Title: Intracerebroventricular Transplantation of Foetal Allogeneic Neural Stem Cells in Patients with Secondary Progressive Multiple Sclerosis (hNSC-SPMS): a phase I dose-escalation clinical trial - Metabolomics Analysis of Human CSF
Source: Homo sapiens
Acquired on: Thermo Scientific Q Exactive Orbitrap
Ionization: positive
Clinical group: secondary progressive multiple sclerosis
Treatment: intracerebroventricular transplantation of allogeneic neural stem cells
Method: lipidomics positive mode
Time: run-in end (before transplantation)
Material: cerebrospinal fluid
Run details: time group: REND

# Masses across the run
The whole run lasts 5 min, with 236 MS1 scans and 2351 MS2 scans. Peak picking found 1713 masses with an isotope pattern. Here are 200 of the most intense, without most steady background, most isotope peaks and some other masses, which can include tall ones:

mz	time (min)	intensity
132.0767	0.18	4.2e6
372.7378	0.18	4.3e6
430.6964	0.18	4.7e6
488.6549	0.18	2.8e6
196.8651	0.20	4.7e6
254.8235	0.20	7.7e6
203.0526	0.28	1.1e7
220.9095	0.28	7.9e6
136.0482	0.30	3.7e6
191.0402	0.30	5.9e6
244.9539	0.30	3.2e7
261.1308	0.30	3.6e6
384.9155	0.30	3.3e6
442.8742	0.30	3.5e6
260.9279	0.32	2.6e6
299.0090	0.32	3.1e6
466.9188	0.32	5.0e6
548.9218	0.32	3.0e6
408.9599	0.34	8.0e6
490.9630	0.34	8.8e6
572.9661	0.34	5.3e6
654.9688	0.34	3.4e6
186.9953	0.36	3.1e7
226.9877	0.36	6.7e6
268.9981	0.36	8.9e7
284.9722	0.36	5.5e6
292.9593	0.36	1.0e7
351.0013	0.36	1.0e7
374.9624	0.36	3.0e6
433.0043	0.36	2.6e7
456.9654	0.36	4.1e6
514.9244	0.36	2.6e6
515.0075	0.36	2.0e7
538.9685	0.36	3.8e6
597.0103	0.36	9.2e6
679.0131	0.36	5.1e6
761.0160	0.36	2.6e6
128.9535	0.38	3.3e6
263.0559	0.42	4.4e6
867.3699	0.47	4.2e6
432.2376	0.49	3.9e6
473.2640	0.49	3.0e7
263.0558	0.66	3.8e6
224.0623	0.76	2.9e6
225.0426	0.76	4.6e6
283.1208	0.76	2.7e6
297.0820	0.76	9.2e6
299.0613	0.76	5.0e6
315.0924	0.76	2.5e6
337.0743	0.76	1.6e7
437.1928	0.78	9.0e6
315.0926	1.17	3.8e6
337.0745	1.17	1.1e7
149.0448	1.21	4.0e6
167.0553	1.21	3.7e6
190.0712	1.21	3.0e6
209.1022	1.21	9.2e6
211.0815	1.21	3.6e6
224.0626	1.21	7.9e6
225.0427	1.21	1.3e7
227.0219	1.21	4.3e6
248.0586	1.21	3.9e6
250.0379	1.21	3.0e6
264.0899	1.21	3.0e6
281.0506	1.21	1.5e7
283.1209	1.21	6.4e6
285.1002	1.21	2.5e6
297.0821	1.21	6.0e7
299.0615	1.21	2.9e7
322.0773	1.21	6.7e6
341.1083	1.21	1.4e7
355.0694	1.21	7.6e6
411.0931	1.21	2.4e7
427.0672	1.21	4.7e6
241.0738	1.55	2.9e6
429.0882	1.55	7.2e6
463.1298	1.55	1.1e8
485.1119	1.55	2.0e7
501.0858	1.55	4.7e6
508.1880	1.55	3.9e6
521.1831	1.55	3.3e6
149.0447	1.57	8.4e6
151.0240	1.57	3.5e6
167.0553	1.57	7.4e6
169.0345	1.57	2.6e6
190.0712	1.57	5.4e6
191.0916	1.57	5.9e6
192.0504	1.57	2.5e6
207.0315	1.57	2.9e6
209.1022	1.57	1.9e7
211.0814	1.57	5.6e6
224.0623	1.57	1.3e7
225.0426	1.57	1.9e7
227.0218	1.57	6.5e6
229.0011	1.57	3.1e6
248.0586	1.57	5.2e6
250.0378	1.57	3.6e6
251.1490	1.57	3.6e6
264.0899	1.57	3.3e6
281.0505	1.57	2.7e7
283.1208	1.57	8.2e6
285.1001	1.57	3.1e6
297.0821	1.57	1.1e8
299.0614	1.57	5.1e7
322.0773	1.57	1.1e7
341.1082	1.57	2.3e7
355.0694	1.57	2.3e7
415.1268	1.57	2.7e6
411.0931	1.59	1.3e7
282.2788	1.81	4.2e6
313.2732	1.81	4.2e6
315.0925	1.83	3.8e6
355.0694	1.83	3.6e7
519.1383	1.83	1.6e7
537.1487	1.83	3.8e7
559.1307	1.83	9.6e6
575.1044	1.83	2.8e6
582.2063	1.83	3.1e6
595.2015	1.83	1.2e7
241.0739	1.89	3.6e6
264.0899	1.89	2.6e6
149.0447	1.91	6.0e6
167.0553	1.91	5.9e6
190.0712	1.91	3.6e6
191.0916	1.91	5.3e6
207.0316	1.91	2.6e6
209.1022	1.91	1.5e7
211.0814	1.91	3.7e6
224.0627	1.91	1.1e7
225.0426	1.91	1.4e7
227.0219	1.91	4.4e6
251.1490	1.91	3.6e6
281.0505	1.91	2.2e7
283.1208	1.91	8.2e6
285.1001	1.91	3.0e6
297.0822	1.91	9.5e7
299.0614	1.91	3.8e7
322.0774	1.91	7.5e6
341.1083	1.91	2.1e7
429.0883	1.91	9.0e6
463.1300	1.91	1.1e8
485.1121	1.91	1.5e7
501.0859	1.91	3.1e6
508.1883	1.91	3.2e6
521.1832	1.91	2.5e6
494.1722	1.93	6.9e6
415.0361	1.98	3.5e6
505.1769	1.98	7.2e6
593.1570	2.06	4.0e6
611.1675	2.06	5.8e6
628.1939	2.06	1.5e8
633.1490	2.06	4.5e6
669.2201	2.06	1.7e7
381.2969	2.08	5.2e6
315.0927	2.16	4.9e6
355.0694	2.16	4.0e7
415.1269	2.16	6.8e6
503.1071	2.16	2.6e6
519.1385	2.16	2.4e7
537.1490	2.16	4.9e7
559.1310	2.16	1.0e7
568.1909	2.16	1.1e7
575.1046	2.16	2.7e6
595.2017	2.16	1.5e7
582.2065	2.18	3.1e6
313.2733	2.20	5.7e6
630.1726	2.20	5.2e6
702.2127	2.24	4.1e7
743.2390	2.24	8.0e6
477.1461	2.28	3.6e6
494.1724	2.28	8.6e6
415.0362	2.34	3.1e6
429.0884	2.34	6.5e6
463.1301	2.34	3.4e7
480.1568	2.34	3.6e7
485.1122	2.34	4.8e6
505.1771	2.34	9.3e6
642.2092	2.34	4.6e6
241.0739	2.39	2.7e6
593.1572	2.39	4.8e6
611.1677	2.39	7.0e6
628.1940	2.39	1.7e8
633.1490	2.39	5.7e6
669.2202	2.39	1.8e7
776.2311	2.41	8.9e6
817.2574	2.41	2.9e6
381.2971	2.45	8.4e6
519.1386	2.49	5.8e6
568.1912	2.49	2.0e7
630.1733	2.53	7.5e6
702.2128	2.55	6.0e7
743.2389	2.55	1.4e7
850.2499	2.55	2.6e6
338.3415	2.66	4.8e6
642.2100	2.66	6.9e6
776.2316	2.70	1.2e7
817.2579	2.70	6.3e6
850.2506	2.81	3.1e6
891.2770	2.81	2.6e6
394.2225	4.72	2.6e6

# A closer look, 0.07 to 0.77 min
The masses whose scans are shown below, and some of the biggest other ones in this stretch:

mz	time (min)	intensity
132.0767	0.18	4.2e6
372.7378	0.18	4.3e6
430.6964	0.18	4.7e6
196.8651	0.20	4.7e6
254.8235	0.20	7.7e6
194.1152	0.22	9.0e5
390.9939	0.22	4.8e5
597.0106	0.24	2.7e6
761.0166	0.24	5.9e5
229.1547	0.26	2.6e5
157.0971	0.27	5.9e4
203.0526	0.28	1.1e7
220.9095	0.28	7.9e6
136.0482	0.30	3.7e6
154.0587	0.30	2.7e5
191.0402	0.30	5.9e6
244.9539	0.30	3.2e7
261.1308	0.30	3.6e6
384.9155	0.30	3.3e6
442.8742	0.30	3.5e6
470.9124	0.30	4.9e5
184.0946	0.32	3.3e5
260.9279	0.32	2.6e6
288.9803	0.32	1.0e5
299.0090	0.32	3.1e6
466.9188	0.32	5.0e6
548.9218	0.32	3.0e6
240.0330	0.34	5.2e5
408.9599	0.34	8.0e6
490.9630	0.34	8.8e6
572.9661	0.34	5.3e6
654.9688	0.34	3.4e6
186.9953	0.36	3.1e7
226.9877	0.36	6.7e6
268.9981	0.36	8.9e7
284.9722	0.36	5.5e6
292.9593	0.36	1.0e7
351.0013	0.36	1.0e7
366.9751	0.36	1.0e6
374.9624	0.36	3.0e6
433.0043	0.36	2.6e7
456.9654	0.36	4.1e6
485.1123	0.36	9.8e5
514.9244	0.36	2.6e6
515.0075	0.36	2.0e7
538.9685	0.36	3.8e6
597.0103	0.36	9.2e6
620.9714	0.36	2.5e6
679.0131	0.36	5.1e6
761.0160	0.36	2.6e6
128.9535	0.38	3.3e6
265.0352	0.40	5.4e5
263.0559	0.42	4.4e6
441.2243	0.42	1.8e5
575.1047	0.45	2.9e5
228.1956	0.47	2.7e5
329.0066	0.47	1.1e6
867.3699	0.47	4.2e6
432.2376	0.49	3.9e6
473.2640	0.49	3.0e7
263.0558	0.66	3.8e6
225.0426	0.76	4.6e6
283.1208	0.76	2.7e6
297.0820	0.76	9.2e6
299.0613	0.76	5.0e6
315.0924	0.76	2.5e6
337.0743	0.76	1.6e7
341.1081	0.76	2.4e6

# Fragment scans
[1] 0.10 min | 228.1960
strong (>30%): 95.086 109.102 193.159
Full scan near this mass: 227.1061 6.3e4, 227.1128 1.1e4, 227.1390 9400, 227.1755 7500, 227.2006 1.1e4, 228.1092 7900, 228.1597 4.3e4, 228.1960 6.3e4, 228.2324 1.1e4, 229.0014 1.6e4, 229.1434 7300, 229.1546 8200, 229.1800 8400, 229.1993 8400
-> Ion formula C13H26NO2+; adduct and structure open.
Assigned peaks: m/z 193.159 C13H21O+ loss of H2O + NH3; m/z 109.102 C8H13+; m/z 95.086 C7H11+

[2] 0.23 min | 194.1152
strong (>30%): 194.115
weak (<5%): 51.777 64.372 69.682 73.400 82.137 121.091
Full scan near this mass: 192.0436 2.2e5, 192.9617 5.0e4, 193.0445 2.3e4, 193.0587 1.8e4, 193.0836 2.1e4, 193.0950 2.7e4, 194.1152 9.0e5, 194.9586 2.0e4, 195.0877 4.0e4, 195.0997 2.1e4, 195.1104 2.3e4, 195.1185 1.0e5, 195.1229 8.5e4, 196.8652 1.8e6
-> Ion formula probably C9H17NNaO2+. This scan alone may not settle the call.

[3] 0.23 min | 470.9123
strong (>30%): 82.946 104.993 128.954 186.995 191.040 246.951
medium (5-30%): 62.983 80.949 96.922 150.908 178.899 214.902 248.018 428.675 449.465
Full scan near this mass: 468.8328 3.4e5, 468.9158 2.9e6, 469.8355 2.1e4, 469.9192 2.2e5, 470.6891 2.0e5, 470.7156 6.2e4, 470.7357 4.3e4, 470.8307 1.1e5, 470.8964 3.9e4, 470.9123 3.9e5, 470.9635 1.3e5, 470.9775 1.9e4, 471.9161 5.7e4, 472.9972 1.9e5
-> Reads as inorganic or metal-containing ion. The spectrum may be mixed.

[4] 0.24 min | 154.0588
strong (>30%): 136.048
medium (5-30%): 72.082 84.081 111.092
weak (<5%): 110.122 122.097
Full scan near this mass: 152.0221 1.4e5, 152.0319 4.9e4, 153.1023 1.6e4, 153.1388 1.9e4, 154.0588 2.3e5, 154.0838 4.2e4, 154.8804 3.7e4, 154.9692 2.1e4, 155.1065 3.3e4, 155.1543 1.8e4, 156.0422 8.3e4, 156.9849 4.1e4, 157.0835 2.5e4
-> Likely formula C4H9N3O2 ([M+Na]+, ion C4H9N3NaO2+). Likely class: Carboxylic acids and derivatives.
Assigned peaks: m/z 136.048 C4H7N3NaO+ loss of H2O
Possible structures for C4H9N3O2 [M+Na]+ (probability): Creatine, CN(CC(=O)O)C(=N)N (0.30); 2-carbamimidamidopropanoic acid, CC(NC(=N)N)C(=O)O (0.08); not listed (0.62)

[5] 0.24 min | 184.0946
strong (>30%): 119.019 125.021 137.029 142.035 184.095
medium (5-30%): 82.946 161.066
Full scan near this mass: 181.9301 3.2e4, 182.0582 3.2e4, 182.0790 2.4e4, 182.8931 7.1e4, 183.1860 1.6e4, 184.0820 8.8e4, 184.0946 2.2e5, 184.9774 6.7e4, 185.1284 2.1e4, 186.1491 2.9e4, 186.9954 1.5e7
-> Likely Carnitine, C[N+](C)(C)CC(O)CC(=O)O (C7H15NO3, [M+Na]+). Much of the strong signal is not assigned to this ion.

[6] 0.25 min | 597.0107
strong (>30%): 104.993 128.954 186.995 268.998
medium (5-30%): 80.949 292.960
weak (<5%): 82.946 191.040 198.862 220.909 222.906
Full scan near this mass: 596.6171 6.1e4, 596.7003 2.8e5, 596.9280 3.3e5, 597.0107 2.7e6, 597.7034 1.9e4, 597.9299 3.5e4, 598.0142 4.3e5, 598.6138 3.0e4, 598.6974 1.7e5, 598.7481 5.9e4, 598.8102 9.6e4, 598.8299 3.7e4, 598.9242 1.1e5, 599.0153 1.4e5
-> Reads as salt cluster ion (C14H21O14Na8+).

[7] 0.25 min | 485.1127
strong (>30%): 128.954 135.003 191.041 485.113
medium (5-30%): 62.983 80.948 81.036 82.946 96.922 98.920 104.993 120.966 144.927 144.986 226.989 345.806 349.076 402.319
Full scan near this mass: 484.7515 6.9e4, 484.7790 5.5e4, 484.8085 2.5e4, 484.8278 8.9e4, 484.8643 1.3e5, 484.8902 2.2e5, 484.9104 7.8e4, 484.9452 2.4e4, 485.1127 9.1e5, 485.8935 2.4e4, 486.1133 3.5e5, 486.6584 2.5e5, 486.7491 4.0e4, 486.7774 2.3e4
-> Ion formula probably C23H21F3N2NaO3S+. Another ion of the same compound would help confirm this.

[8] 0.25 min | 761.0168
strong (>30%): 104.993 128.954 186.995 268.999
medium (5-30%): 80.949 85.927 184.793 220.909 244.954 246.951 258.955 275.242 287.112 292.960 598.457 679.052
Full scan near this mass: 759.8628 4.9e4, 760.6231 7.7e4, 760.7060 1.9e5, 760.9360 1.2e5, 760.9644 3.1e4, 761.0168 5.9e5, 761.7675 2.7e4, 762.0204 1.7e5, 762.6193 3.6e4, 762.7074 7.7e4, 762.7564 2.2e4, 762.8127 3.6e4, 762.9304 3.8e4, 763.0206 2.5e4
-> Reads as salt cluster ion (C18H27O18Na10+).

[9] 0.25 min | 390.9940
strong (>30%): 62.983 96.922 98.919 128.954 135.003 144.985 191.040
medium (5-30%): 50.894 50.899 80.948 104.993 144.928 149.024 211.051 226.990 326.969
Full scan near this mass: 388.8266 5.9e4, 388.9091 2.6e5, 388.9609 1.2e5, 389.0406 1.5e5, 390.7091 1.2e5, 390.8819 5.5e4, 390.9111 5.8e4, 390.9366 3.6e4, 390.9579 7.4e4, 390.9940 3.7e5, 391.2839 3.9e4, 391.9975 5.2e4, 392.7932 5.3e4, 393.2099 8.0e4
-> Reads as inorganic or metal-containing ion. The spectrum may be mixed.

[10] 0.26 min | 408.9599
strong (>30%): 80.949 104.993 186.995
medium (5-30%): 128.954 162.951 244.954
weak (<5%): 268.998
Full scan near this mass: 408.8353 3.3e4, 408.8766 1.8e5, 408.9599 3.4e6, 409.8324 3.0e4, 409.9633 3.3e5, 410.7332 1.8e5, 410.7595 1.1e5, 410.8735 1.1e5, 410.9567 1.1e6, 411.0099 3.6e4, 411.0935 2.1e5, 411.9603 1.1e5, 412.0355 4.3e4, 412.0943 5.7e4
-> Reads as salt cluster ion (C8H12O8ClNa6+).

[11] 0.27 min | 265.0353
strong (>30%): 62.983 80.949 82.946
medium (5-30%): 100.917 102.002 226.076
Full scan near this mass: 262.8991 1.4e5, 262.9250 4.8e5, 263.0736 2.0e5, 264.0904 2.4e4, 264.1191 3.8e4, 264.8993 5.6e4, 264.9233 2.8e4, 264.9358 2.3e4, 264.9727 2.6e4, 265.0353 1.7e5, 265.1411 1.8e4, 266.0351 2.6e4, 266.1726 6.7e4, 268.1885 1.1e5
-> Reads as inorganic or metal-containing ion. The spectrum may be mixed.

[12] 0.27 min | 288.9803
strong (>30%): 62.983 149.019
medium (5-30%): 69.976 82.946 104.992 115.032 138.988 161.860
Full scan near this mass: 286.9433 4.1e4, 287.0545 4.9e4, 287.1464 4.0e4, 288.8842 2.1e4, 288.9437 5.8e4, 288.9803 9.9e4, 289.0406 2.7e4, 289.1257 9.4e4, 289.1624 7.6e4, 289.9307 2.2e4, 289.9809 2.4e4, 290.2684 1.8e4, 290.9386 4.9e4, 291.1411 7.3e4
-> Reads as inorganic or metal-containing ion. This scan alone may not settle the call. The spectrum may be mixed.

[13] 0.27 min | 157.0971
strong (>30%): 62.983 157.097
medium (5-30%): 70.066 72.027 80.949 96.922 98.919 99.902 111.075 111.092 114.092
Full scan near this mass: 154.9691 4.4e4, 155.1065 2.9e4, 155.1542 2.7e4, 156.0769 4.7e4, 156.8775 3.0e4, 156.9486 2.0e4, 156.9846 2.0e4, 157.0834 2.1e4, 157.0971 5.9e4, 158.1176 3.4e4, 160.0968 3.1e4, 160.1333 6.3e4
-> Likely formula C7H12N2O2 ([M+H]+, ion C7H13N2O2+). The spectrum may be mixed.

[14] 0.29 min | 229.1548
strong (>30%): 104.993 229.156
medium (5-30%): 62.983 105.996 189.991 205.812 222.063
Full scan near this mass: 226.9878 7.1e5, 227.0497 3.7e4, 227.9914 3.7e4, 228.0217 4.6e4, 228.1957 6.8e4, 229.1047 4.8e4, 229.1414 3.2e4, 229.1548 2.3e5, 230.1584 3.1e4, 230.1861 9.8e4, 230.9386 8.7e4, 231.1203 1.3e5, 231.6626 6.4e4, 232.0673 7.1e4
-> Ion formula probably C11H21N2O3+. This scan alone may not settle the call.

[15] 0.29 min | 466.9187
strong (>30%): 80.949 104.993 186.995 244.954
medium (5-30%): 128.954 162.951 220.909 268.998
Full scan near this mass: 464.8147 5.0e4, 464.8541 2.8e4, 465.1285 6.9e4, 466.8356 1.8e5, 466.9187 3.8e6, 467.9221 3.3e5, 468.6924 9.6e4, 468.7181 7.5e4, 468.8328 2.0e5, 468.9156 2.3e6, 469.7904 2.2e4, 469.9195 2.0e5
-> Reads as salt cluster ion (C8H12O8Cl2Na7+).

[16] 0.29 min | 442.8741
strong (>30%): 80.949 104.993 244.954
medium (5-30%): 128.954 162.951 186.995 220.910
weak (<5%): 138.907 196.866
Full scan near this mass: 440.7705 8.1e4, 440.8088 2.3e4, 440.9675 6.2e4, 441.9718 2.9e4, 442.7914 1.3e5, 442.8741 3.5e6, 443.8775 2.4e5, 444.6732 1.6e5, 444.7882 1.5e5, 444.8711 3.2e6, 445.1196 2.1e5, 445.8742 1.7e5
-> Reads as inorganic or metal-containing ion.

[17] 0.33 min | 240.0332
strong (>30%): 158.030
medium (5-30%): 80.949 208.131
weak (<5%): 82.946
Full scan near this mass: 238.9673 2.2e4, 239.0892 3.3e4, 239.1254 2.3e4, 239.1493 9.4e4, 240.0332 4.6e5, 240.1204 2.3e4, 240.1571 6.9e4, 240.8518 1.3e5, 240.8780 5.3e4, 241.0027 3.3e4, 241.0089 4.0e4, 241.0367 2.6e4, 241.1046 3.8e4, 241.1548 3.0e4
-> Formula candidates: C6H10NO9+, score 0.12.

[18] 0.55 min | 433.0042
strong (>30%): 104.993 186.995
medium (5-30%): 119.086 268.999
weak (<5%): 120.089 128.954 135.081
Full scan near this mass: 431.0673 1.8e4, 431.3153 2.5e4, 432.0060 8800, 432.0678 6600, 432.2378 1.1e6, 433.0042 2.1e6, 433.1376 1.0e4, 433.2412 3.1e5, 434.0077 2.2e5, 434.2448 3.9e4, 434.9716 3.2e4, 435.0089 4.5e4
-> Reads as salt cluster ion (C10H15O10Na6+).

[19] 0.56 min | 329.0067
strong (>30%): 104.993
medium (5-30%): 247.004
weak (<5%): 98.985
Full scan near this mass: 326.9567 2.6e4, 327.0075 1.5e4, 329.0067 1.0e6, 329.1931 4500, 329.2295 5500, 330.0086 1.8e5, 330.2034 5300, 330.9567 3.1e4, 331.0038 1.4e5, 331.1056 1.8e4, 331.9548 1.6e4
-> Formula candidates: C11H9N2O8S+, score 0.36.

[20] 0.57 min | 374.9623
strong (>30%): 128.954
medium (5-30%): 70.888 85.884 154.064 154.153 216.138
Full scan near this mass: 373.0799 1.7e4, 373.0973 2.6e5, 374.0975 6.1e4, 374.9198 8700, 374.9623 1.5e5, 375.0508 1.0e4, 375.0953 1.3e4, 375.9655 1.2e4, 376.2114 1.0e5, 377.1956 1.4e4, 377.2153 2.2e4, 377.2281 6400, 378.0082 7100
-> Reads as inorganic or metal-containing ion.

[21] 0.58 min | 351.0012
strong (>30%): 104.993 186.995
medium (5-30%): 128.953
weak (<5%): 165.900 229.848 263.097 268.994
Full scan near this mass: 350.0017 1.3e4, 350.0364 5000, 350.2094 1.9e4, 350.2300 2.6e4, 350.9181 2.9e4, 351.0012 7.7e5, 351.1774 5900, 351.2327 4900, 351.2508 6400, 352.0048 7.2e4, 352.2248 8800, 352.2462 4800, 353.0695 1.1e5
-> Reads as salt cluster ion (C8H12O8Na5+).

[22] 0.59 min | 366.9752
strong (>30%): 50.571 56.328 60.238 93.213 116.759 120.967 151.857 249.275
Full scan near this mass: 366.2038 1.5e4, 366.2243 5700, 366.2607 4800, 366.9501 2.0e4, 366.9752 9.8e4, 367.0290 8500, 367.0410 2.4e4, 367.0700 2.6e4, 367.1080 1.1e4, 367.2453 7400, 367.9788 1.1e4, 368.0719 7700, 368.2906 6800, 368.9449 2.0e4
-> Reads as inorganic or metal-containing ion. This scan alone may not settle the call.

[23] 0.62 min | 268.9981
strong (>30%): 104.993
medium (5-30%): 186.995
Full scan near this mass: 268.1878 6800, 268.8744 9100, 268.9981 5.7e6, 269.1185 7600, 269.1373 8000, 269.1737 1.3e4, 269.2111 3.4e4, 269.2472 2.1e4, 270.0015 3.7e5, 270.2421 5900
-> Reads as salt cluster ion (C6H9O6Na4+).

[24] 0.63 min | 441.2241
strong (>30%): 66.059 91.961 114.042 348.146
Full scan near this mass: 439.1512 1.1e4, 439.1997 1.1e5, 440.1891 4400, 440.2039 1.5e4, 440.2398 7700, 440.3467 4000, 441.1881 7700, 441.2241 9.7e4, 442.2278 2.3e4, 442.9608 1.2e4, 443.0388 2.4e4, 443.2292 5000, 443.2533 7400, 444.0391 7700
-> Ion formula probably C24H34NaO6+. This scan alone may not settle the call. Much of the strong signal is not assigned to this ion.

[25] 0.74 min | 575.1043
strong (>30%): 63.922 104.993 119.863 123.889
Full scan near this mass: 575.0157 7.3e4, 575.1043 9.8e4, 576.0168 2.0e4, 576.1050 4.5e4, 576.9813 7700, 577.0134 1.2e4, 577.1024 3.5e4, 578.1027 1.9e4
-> Reads as inorganic or metal-containing ion.

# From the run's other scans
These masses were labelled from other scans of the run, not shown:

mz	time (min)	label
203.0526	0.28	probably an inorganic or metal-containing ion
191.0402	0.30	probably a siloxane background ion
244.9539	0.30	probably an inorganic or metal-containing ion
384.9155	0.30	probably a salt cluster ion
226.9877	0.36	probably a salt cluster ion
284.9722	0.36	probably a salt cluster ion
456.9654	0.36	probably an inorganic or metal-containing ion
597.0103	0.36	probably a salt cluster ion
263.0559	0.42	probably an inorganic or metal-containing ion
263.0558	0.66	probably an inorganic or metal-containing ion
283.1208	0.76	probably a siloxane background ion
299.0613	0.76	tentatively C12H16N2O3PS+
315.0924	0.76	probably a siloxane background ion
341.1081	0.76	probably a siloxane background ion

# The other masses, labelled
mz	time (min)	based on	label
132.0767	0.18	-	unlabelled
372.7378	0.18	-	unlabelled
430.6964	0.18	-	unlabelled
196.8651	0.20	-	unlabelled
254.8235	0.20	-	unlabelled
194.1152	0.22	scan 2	tentatively C9H17NNaO2+
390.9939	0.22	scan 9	probably an inorganic or metal-containing ion
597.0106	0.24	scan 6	probably a salt cluster ion
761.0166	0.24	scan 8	probably a salt cluster ion
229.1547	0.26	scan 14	tentatively C11H21N2O3+
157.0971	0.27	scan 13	probably C7H12N2O2 [M+H]+ (the spectrum may be mixed)
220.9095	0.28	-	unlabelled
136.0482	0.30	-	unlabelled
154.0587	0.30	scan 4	probably C4H9N3O2 [M+Na]+
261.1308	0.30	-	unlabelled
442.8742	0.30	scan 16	probably an inorganic or metal-containing ion
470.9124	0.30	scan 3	probably an inorganic or metal-containing ion
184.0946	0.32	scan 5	likely Carnitine, C7H15NO3 [M+Na]+ (the spectrum may be mixed)
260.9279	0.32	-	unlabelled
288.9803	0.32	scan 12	probably an inorganic or metal-containing ion
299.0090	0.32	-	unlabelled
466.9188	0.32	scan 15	probably a salt cluster ion
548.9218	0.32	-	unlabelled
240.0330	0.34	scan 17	unlabelled
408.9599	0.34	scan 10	probably a salt cluster ion
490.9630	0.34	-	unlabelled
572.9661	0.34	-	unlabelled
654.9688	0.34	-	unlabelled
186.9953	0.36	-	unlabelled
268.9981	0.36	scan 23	probably a salt cluster ion
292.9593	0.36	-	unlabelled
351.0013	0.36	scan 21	probably a salt cluster ion
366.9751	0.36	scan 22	probably an inorganic or metal-containing ion
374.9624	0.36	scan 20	probably an inorganic or metal-containing ion
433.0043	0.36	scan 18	probably a salt cluster ion
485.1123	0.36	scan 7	tentatively C23H21F3N2NaO3S+
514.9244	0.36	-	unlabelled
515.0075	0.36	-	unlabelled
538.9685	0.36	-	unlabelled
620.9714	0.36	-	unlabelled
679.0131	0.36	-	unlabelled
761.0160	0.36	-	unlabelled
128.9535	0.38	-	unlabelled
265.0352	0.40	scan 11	probably an inorganic or metal-containing ion
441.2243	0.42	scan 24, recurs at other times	tentatively C24H34NaO6+ (the spectrum may be mixed) (perhaps background, or a peak's tail)
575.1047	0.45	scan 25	probably an inorganic or metal-containing ion
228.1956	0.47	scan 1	C13H26NO2+
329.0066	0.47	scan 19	unlabelled
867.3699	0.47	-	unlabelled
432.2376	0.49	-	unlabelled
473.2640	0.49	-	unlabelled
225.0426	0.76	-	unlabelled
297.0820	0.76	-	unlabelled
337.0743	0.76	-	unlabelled